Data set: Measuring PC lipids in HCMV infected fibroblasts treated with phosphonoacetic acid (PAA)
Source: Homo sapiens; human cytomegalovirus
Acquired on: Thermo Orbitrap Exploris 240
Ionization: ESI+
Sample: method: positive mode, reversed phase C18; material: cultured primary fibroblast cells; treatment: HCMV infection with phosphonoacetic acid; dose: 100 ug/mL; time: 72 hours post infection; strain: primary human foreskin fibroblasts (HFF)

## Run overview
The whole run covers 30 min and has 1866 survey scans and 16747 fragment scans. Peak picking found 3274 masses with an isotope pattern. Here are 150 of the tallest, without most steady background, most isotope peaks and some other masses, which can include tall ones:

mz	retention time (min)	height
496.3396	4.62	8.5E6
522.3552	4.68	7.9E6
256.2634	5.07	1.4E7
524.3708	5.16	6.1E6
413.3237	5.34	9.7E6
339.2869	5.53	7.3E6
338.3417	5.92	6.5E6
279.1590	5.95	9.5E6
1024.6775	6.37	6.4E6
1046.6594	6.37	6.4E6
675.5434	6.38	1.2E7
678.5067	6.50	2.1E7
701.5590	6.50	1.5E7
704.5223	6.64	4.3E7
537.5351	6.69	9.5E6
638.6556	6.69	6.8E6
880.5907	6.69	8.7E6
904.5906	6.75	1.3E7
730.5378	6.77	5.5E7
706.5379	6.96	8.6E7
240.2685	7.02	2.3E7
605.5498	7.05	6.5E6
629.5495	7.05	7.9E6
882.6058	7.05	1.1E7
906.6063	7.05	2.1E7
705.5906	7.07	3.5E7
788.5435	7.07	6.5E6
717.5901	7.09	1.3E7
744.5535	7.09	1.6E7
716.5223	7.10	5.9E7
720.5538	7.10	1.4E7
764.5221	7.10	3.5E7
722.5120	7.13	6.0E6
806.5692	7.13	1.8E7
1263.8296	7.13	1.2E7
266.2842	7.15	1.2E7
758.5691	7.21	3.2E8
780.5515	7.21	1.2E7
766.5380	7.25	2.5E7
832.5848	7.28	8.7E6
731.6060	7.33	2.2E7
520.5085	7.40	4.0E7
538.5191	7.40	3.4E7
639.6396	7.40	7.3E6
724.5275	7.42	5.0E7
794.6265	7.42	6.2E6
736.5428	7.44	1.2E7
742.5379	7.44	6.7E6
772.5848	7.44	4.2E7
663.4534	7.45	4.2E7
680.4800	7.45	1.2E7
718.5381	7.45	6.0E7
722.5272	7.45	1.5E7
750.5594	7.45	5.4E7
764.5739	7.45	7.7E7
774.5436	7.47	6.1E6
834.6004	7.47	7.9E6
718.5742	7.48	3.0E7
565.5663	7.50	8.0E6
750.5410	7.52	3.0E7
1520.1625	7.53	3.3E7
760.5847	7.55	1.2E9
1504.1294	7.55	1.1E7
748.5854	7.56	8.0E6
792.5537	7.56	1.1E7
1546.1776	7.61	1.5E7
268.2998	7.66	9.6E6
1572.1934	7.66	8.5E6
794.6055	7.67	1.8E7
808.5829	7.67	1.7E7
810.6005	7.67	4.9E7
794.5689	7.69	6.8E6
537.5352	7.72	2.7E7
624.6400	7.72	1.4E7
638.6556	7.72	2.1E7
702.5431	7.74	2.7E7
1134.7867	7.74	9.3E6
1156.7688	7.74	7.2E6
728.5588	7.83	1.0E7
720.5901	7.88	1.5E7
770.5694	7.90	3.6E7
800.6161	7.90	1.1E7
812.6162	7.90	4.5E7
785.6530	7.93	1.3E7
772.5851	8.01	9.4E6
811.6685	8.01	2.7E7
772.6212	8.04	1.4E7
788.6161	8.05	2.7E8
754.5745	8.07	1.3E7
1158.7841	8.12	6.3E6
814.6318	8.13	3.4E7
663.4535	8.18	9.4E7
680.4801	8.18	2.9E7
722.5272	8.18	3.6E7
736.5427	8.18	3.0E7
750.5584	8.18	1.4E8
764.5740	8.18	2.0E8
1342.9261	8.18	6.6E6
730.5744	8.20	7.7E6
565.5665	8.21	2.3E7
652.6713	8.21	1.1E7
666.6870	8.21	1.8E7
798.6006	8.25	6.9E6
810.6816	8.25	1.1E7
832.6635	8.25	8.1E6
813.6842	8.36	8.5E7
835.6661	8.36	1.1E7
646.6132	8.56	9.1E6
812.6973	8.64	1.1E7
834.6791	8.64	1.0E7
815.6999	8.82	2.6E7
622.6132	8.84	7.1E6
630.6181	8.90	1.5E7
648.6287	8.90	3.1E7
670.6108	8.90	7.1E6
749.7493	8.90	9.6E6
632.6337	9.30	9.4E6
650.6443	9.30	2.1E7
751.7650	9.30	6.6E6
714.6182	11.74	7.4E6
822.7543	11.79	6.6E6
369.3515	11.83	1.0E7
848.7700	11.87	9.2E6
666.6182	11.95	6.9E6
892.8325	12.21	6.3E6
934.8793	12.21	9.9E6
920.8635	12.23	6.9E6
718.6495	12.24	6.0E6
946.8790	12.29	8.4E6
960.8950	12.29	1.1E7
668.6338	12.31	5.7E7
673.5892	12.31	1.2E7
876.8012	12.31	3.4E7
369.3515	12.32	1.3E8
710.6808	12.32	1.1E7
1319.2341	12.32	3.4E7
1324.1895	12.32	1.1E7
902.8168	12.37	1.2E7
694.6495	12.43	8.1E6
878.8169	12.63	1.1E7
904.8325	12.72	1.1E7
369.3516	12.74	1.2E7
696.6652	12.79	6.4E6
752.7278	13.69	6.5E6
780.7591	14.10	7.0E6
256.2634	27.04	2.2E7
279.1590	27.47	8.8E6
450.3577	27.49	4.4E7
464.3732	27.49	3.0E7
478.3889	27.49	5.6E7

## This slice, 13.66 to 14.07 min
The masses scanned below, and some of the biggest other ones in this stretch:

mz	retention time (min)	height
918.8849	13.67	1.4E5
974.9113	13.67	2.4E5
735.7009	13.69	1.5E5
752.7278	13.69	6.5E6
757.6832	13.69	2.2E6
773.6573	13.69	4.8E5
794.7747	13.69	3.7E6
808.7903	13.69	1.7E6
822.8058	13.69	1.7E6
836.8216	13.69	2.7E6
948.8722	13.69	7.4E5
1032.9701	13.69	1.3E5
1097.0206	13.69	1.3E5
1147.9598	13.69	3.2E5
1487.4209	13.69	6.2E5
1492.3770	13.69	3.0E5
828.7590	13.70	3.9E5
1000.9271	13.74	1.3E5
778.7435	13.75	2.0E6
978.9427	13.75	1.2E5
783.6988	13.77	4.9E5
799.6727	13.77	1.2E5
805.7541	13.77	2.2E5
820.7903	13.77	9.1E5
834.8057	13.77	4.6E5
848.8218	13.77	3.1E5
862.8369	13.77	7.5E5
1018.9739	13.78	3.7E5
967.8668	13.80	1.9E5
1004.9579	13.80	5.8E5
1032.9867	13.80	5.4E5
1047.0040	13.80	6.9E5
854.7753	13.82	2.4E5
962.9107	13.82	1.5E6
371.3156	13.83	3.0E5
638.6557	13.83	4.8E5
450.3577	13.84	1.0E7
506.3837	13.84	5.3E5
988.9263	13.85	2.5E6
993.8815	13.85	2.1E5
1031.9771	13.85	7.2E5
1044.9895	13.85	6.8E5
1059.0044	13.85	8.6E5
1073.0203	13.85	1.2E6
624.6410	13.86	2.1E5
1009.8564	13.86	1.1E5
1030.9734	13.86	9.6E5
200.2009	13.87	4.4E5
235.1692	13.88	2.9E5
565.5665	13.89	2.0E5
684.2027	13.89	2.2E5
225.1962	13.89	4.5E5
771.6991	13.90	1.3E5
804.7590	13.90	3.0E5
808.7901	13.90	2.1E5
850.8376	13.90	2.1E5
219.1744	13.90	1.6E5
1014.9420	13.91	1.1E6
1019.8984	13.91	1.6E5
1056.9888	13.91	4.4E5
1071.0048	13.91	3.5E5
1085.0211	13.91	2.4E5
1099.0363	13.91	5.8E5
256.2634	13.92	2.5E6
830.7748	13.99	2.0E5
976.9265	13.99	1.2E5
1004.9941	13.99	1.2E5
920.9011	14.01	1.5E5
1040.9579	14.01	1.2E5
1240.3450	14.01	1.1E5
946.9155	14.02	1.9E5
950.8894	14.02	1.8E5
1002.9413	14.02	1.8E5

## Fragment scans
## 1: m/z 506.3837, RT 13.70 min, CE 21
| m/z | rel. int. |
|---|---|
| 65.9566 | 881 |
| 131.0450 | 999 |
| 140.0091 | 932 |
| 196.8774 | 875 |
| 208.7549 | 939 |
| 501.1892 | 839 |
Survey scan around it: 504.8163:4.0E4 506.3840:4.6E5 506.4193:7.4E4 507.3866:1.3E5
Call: Ion formula probably C30H52NO5+. This scan alone may not settle the call. Some main peaks are unassigned, so the spectrum may be mixed.

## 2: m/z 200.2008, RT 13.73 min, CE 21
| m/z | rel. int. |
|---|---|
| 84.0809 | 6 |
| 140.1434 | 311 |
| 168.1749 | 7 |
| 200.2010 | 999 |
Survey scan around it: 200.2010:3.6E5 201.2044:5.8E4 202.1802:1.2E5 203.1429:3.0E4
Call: Likely formula C12H25NO ([M+H]+, ion C12H26NO+).

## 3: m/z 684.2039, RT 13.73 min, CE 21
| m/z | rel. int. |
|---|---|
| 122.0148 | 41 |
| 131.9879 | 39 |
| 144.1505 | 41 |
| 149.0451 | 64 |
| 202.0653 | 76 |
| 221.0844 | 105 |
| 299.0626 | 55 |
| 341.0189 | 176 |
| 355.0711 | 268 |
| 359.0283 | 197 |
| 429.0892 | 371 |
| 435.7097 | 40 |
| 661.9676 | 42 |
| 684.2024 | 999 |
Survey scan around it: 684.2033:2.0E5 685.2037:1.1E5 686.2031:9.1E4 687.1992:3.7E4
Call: Reads as siloxane background ion.

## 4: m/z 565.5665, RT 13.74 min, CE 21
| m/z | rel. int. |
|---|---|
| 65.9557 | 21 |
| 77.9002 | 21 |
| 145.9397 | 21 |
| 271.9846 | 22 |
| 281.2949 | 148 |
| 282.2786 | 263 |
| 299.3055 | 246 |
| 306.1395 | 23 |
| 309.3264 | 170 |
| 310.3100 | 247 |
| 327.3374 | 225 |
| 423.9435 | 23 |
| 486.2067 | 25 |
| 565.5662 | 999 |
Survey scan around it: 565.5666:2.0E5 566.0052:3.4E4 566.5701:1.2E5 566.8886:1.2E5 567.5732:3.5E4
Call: Fragment formulas: 327.3374 C20H43N2O+, 310.3100 C20H40NO+, 309.3264 C20H41N2+, 299.3055 C18H39N2O+, 282.2786 C18H36NO+, 281.2949 C18H37N2+. [M+H]+ of C36H72N2O2; probably N-[2-(hexadecanoylamino)ethyl]octadecanamide, CCCCCCCCCCCCCCCCCC(=O)NCCNC(=O)CCCCCCCCCCCCCCC or a near isomer.

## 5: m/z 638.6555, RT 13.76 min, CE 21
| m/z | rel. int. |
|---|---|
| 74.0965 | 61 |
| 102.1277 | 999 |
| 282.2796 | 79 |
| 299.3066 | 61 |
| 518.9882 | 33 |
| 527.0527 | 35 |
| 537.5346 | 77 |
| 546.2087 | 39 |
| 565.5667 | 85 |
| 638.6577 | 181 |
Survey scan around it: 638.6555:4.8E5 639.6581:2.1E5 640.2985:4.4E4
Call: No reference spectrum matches. Tentative formulas, best first: C40H84N3O2+ 0.62. If C40H84N3O2+: fragments: 565.5667 C36H73N2O2+, 537.5346 C34H69N2O2+, 282.2796 C18H36NO+, 102.1277 C6H16N+.

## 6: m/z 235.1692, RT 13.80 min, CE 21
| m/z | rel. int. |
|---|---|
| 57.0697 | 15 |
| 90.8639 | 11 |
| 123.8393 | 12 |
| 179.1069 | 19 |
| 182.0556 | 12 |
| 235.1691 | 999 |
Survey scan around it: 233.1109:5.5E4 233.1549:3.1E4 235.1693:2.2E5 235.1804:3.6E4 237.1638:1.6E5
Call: Peaks explained: 179.1069 C11H15O2+, 57.0697 C4H9+. Tentatively 3,5-Ditert-butyl-4-hydroxybenzaldehyde, CC(C)(C)c1cc(C=O)cc(C(C)(C)C)c1O or a related isomer (C15H22O2, [M+H]+).

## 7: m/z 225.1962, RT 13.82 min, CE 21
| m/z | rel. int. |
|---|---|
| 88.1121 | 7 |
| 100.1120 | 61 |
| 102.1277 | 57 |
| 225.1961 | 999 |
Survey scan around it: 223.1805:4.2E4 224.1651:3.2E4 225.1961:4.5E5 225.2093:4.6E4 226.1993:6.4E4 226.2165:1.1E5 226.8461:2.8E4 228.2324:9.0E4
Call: Fragments: 102.1277 C6H16N+, 100.1120 C6H14N+, 88.1121 C5H14N+. Best structure, with high confidence: Dicyclohexylurea, O=C(NC1CCCCC1)NC1CCCCC1 (C13H24N2O, [M+H]+). Class: Organic carbonic acids and derivatives.
Ranked candidates for C13H24N2O [M+H]+:
Dicyclohexylurea, O=C(NC1CCCCC1)NC1CCCCC1 (92%)
other (8%)

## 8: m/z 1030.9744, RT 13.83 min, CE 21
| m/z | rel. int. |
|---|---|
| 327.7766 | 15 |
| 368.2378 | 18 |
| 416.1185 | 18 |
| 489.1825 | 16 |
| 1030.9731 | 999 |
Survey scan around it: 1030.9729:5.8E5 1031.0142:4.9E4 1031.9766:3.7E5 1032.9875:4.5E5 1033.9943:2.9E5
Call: Ion formula probably C66H128NO6+. This scan alone may not settle the call.

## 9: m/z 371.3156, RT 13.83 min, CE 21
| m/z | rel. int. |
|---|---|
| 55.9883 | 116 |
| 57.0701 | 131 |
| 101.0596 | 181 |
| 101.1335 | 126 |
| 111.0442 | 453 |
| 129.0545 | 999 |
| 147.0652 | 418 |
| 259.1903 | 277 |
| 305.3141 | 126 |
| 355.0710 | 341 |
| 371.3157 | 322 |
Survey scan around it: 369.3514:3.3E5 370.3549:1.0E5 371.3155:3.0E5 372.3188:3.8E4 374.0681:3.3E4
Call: Peaks explained: 259.1903 C14H27O4+, 147.0652 C6H11O4+, 129.0545 C6H9O3+, 111.0442 C6H7O2+, 101.0596 C5H9O2+, 57.0701 C4H9+. C22H42O4, [M+H]+: Di(2-ethylhexyl) adipate or an isomer (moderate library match). CCCCC(CC)COC(=O)CCCCC(=O)OCC(CC)CCCC. Class: Lipids and lipid-like molecules > Fatty Acyls.

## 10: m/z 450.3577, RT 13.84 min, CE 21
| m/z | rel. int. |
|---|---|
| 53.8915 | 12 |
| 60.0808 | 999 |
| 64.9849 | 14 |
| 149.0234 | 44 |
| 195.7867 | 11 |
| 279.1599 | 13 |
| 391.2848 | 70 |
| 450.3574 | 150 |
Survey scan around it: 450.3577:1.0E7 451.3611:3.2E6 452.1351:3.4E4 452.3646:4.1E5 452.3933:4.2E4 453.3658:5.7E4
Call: Assigned ions: 391.2848 C24H39O4+, 60.0808 C3H10N+. The ion is C27H48NO4+.

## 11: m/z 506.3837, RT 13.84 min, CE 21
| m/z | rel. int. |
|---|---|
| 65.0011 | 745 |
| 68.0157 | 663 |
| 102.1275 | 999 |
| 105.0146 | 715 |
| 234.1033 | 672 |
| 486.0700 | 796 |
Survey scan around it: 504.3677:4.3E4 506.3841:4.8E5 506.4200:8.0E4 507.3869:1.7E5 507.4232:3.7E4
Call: Ion formula probably C30H52NO5+. This scan alone may not settle the call.

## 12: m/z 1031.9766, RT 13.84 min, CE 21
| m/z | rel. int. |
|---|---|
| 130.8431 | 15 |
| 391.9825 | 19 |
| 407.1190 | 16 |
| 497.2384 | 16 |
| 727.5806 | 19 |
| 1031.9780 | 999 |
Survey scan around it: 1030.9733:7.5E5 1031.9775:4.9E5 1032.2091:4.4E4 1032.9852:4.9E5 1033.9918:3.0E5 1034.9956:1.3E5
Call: Ion formula probably C66H128NO6+. The selected precursor is its M+1 isotope peak.

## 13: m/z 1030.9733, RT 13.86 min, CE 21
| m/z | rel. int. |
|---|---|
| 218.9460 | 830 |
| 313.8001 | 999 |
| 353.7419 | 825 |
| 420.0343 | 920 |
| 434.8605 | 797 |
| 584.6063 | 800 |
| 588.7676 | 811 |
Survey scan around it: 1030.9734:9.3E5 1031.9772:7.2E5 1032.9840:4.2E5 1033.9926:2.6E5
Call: Ion formula probably C66H128NO6+. This scan alone may not settle the call. Some main peaks are unassigned, so the spectrum may be mixed.

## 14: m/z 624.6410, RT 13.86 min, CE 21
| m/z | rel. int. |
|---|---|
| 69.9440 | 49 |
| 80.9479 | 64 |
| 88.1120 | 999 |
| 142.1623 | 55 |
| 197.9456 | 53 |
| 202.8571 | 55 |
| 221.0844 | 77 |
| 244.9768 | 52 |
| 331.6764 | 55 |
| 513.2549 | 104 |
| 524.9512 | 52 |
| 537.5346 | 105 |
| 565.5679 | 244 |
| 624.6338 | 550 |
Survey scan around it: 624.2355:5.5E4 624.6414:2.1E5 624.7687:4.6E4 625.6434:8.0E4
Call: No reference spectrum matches. Tentative formulas, best first: C39H82N3O2+ 0.15. Neutral losses: C3H9N to 565.5679.

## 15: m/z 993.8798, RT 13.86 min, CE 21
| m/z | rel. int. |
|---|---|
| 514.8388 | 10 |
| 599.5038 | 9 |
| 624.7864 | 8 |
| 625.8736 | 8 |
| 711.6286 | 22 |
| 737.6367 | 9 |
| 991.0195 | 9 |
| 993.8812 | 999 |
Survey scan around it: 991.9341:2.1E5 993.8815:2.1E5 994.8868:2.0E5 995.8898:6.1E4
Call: Ion formula probably C63H118NaO6+. This ion alone may not settle the call.

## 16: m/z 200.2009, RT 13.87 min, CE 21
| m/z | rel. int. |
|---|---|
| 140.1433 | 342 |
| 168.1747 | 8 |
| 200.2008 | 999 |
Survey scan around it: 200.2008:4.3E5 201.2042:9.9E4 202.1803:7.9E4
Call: Likely formula C12H25NO ([M+H]+, ion C12H26NO+).

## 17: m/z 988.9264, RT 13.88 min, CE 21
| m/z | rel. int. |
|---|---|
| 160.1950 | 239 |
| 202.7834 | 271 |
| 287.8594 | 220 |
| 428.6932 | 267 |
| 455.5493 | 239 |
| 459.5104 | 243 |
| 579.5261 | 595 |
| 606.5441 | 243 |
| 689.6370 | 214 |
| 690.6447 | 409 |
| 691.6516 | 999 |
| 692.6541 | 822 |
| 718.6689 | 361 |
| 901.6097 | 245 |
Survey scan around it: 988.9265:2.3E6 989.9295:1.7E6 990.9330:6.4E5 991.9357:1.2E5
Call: Elutes with scan 15, and together they fit one molecule, C63H118O6, as [M+Na]+ there and [M+NH4]+ here. That would make the ion C63H122NO6+.

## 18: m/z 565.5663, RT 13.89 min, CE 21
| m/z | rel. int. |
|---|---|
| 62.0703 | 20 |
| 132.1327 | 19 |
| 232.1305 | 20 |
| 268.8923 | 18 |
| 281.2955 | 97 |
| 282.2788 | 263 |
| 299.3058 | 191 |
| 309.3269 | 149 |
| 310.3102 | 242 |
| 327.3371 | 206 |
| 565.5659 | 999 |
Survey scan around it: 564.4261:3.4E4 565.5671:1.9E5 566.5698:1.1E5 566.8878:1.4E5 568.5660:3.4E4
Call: Peaks explained: 310.3102 C20H40NO+, 282.2788 C18H36NO+. [M+H]+ of C36H72N2O2; probably N-[2-(hexadecanoylamino)ethyl]octadecanamide, CCCCCCCCCCCCCCCCCC(=O)NCCNC(=O)CCCCCCCCCCCCCCC or a near isomer. Class: Fatty Acyls.

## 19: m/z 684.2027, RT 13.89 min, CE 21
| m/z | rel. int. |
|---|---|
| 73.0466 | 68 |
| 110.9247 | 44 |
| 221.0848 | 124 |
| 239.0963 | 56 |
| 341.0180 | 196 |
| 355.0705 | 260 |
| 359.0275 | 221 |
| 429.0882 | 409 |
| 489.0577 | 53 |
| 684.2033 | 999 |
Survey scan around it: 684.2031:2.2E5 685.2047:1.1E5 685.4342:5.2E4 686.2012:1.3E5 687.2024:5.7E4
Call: Reads as siloxane background ion.

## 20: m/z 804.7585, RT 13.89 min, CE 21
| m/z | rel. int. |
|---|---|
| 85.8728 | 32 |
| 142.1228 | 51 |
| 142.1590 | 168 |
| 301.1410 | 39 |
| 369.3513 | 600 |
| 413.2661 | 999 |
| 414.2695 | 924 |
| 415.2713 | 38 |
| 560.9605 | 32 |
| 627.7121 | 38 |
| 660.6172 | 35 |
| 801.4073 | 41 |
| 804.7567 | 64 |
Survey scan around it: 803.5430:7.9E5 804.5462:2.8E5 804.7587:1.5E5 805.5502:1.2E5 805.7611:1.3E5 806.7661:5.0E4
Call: Ion formula probably C55H98NO2+. Some main peaks are unassigned, so the spectrum may be mixed. The spectrum may be mixed.

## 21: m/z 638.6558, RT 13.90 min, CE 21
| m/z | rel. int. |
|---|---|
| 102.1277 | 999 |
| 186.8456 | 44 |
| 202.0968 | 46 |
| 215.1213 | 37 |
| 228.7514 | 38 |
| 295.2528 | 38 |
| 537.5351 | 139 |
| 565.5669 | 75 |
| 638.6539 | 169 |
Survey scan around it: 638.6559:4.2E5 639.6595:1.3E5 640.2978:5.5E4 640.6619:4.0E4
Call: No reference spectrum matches. Tentative formulas, best first: C40H84N3O2+ 0.29.

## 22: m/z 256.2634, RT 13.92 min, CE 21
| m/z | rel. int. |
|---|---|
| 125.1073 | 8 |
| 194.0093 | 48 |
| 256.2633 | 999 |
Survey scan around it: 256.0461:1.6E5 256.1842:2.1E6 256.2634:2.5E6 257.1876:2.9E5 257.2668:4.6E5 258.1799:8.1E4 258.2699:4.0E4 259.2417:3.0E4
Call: The ion is C16H34NO+. Possibly formed in the source.

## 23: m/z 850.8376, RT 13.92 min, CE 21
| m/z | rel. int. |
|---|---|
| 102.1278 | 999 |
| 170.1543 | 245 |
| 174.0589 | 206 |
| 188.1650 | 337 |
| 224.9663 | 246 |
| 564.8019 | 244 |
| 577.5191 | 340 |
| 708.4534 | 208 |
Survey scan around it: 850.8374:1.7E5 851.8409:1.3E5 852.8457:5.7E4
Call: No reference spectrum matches. No formula scored well.

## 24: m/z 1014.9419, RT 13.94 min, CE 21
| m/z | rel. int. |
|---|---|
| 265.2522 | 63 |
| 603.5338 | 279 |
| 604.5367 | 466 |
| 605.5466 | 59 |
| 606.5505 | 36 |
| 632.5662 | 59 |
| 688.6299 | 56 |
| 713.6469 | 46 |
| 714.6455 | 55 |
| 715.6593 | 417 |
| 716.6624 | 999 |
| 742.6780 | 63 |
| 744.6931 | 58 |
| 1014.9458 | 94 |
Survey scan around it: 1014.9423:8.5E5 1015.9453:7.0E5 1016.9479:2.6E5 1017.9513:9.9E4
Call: Assigned product ions: 715.6593 C47H87O4+, 603.5338 C39H71O4+, 265.2522 C18H33O+. Level 3: TG 62:3 | C65H120O6 | [M+NH4]+.

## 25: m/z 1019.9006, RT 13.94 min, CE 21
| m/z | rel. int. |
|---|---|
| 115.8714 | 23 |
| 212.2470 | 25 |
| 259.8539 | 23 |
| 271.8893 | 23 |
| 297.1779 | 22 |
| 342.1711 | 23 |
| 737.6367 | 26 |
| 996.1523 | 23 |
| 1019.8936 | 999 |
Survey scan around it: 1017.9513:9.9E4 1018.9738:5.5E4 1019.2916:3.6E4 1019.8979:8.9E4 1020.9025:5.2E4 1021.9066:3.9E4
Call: Comes out with scan 24, and together they fit one molecule, C65H120O6, as [M+NH4]+ there and [M+Na]+ here. The ion is then C65H120NaO6+.

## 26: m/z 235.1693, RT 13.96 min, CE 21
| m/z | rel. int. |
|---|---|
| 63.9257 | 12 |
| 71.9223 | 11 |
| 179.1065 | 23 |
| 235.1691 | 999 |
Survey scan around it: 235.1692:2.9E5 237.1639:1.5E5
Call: Ion formula probably C15H23O2+.

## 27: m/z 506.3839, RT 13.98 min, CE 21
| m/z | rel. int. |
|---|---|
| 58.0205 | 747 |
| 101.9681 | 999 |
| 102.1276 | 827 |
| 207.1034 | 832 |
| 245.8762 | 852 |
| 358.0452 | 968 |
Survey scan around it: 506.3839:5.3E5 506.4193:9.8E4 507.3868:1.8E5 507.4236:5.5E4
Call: Ion formula probably C30H52NO5+. This scan alone may not settle the call. Some main peaks are unassigned, so the spectrum may be mixed.

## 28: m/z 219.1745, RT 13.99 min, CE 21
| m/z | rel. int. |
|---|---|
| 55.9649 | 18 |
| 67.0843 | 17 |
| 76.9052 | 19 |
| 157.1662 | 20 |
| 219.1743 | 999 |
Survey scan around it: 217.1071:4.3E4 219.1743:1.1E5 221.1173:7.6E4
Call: Ion formula probably C15H23O+. This scan alone may not settle the call.

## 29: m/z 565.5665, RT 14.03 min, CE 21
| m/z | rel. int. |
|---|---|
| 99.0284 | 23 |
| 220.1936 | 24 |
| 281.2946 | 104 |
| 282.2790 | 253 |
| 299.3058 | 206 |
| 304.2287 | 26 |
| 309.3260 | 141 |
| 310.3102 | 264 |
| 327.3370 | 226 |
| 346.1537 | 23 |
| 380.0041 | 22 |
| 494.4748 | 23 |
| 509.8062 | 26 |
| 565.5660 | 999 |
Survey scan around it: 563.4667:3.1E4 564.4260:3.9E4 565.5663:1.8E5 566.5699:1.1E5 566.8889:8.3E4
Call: [M+H]+ of C36H72N2O2; probably N-[2-(hexadecanoylamino)ethyl]octadecanamide, CCCCCCCCCCCCCCCCCC(=O)NCCNC(=O)CCCCCCCCCCCCCCC or a near isomer.

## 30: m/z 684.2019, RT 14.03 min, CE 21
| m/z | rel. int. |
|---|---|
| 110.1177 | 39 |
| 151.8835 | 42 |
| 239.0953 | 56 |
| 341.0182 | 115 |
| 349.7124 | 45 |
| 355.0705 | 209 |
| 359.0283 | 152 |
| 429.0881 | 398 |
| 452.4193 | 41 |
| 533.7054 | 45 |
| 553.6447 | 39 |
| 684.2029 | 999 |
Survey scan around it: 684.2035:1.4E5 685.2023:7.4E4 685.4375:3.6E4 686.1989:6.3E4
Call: Reads as siloxane background ion.

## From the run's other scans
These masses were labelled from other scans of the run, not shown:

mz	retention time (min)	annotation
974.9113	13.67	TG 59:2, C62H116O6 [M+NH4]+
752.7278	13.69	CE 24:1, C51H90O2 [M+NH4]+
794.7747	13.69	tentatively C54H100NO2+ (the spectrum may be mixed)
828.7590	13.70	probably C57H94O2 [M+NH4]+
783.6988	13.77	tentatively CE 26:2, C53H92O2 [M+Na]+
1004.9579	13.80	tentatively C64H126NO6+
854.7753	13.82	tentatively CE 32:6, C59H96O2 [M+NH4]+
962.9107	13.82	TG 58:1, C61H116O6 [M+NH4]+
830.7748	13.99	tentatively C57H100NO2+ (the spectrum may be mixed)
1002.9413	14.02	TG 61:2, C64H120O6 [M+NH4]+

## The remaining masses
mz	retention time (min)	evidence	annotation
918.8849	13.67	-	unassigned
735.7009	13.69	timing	probably [M+H]+ of the molecule that gives 752.7278 (CE 24:1)
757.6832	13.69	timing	probably [M+Na]+ of the molecule that gives 752.7278 (CE 24:1)
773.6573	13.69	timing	probably [M+K]+ of the molecule that gives 752.7278 (CE 24:1)
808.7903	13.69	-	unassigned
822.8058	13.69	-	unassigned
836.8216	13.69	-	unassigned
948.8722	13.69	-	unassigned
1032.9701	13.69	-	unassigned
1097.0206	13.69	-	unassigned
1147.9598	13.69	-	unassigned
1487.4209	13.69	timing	probably [2M+NH4]+ of the molecule that gives 752.7278 (CE 24:1)
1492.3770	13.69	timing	probably [2M+Na]+ of the molecule that gives 752.7278 (CE 24:1)
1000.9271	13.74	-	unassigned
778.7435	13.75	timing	probably [M+NH4]+ of the molecule that gives 783.6988 (tentatively CE 26:2)
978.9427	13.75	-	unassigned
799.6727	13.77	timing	probably [M+K]+ of the molecule that gives 783.6988 (tentatively CE 26:2)
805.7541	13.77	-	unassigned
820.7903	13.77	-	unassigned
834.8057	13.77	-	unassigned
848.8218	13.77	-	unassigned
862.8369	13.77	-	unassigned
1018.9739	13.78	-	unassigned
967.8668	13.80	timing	probably [M+Na]+ of the molecule that gives 962.9107 (TG 58:1)
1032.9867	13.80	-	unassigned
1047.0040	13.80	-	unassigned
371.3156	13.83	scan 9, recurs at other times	tentatively Di(2-ethylhexyl) adipate or an isomer, C22H42O4 [M+H]+, usually a lab contaminant (perhaps background, or a peak's tail)
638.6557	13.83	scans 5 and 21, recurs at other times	unassigned (perhaps background, or a peak's tail)
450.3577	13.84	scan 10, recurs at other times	C27H48NO4+ (perhaps background, or a peak's tail)
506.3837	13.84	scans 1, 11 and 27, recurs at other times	tentatively C30H52NO5+ (the spectrum may be mixed) (perhaps background, or a peak's tail)
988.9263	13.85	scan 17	probably C63H122NO6+, which with 993.8815 and 1009.8564 fits [M+NH4]+ of C63H118O6
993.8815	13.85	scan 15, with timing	probably [M+Na]+ of the molecule that gives 988.9263 (C63H118O6)
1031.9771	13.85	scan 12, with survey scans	probably an isotope peak of 1030.9734
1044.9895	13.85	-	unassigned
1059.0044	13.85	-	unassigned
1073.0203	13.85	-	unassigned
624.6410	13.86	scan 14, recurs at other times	unassigned (perhaps background, or a peak's tail)
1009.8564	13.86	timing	probably [M+K]+ of the molecule that gives 988.9263 (C63H118O6)
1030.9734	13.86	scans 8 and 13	tentatively C66H128NO6+
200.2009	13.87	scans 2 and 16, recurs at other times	probably C12H25NO [M+H]+ (perhaps background, or a peak's tail)
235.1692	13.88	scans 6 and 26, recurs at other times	tentatively 3,5-Ditert-butyl-4-hydroxybenzaldehyde or an isomer, C15H22O2 [M+H]+, usually a lab contaminant (perhaps background, or a peak's tail)
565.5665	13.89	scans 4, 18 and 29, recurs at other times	likely N-[2-(hexadecanoylamino)ethyl]octadecanamide or an isomer, C36H72N2O2 [M+H]+, usually a lab contaminant (perhaps background, or a peak's tail)
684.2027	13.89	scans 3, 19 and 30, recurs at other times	probably a siloxane background ion (perhaps background, or a peak's tail)
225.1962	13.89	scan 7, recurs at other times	Dicyclohexylurea, C13H24N2O [M+H]+, usually a lab contaminant (perhaps background, or a peak's tail)
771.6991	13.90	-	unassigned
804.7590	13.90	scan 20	tentatively C55H98NO2+ (the spectrum may be mixed)
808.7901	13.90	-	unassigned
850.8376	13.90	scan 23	unassigned
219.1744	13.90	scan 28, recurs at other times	tentatively C15H23O+ (perhaps background, or a peak's tail)
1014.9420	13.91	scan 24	TG 62:3, C65H120O6 [M+NH4]+
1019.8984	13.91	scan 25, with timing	probably [M+Na]+ of the molecule that gives 1014.9420 (TG 62:3)
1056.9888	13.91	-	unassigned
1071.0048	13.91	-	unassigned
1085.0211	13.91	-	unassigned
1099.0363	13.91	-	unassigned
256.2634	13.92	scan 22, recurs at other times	probably C16H34NO+ (perhaps background, or a peak's tail)
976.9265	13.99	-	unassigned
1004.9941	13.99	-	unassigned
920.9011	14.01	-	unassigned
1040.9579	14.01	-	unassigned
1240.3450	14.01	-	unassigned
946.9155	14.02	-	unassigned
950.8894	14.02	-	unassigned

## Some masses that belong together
- At 13.69 min, 6 masses probably come from one molecule, CE 24:1 (C51H90O2): 752.7278 [M+NH4]+, 735.7009 [M+H]+, 757.6832 [M+Na]+, 773.6573 [M+K]+, 1492.3770 [2M+Na]+ and 1487.4209 [2M+NH4]+.
- At 13.77 min, 3 masses probably come from one molecule, tentatively CE 26:2 (C53H92O2): 783.6988 [M+Na]+, 778.7435 [M+NH4]+ and 799.6727 [M+K]+.
- At 13.82 min, 2 masses probably come from one molecule, TG 58:1 (C61H116O6): 962.9107 [M+NH4]+ and 967.8668 [M+Na]+.
- At 13.85 min, 3 masses probably come from one molecule, C63H118O6: 988.9263 [M+NH4]+, 993.8815 [M+Na]+ and 1009.8564 [M+K]+.
- At 13.91 min, 2 masses probably come from one molecule, TG 62:3 (C65H120O6): 1014.9420 [M+NH4]+ and 1019.8984 [M+Na]+.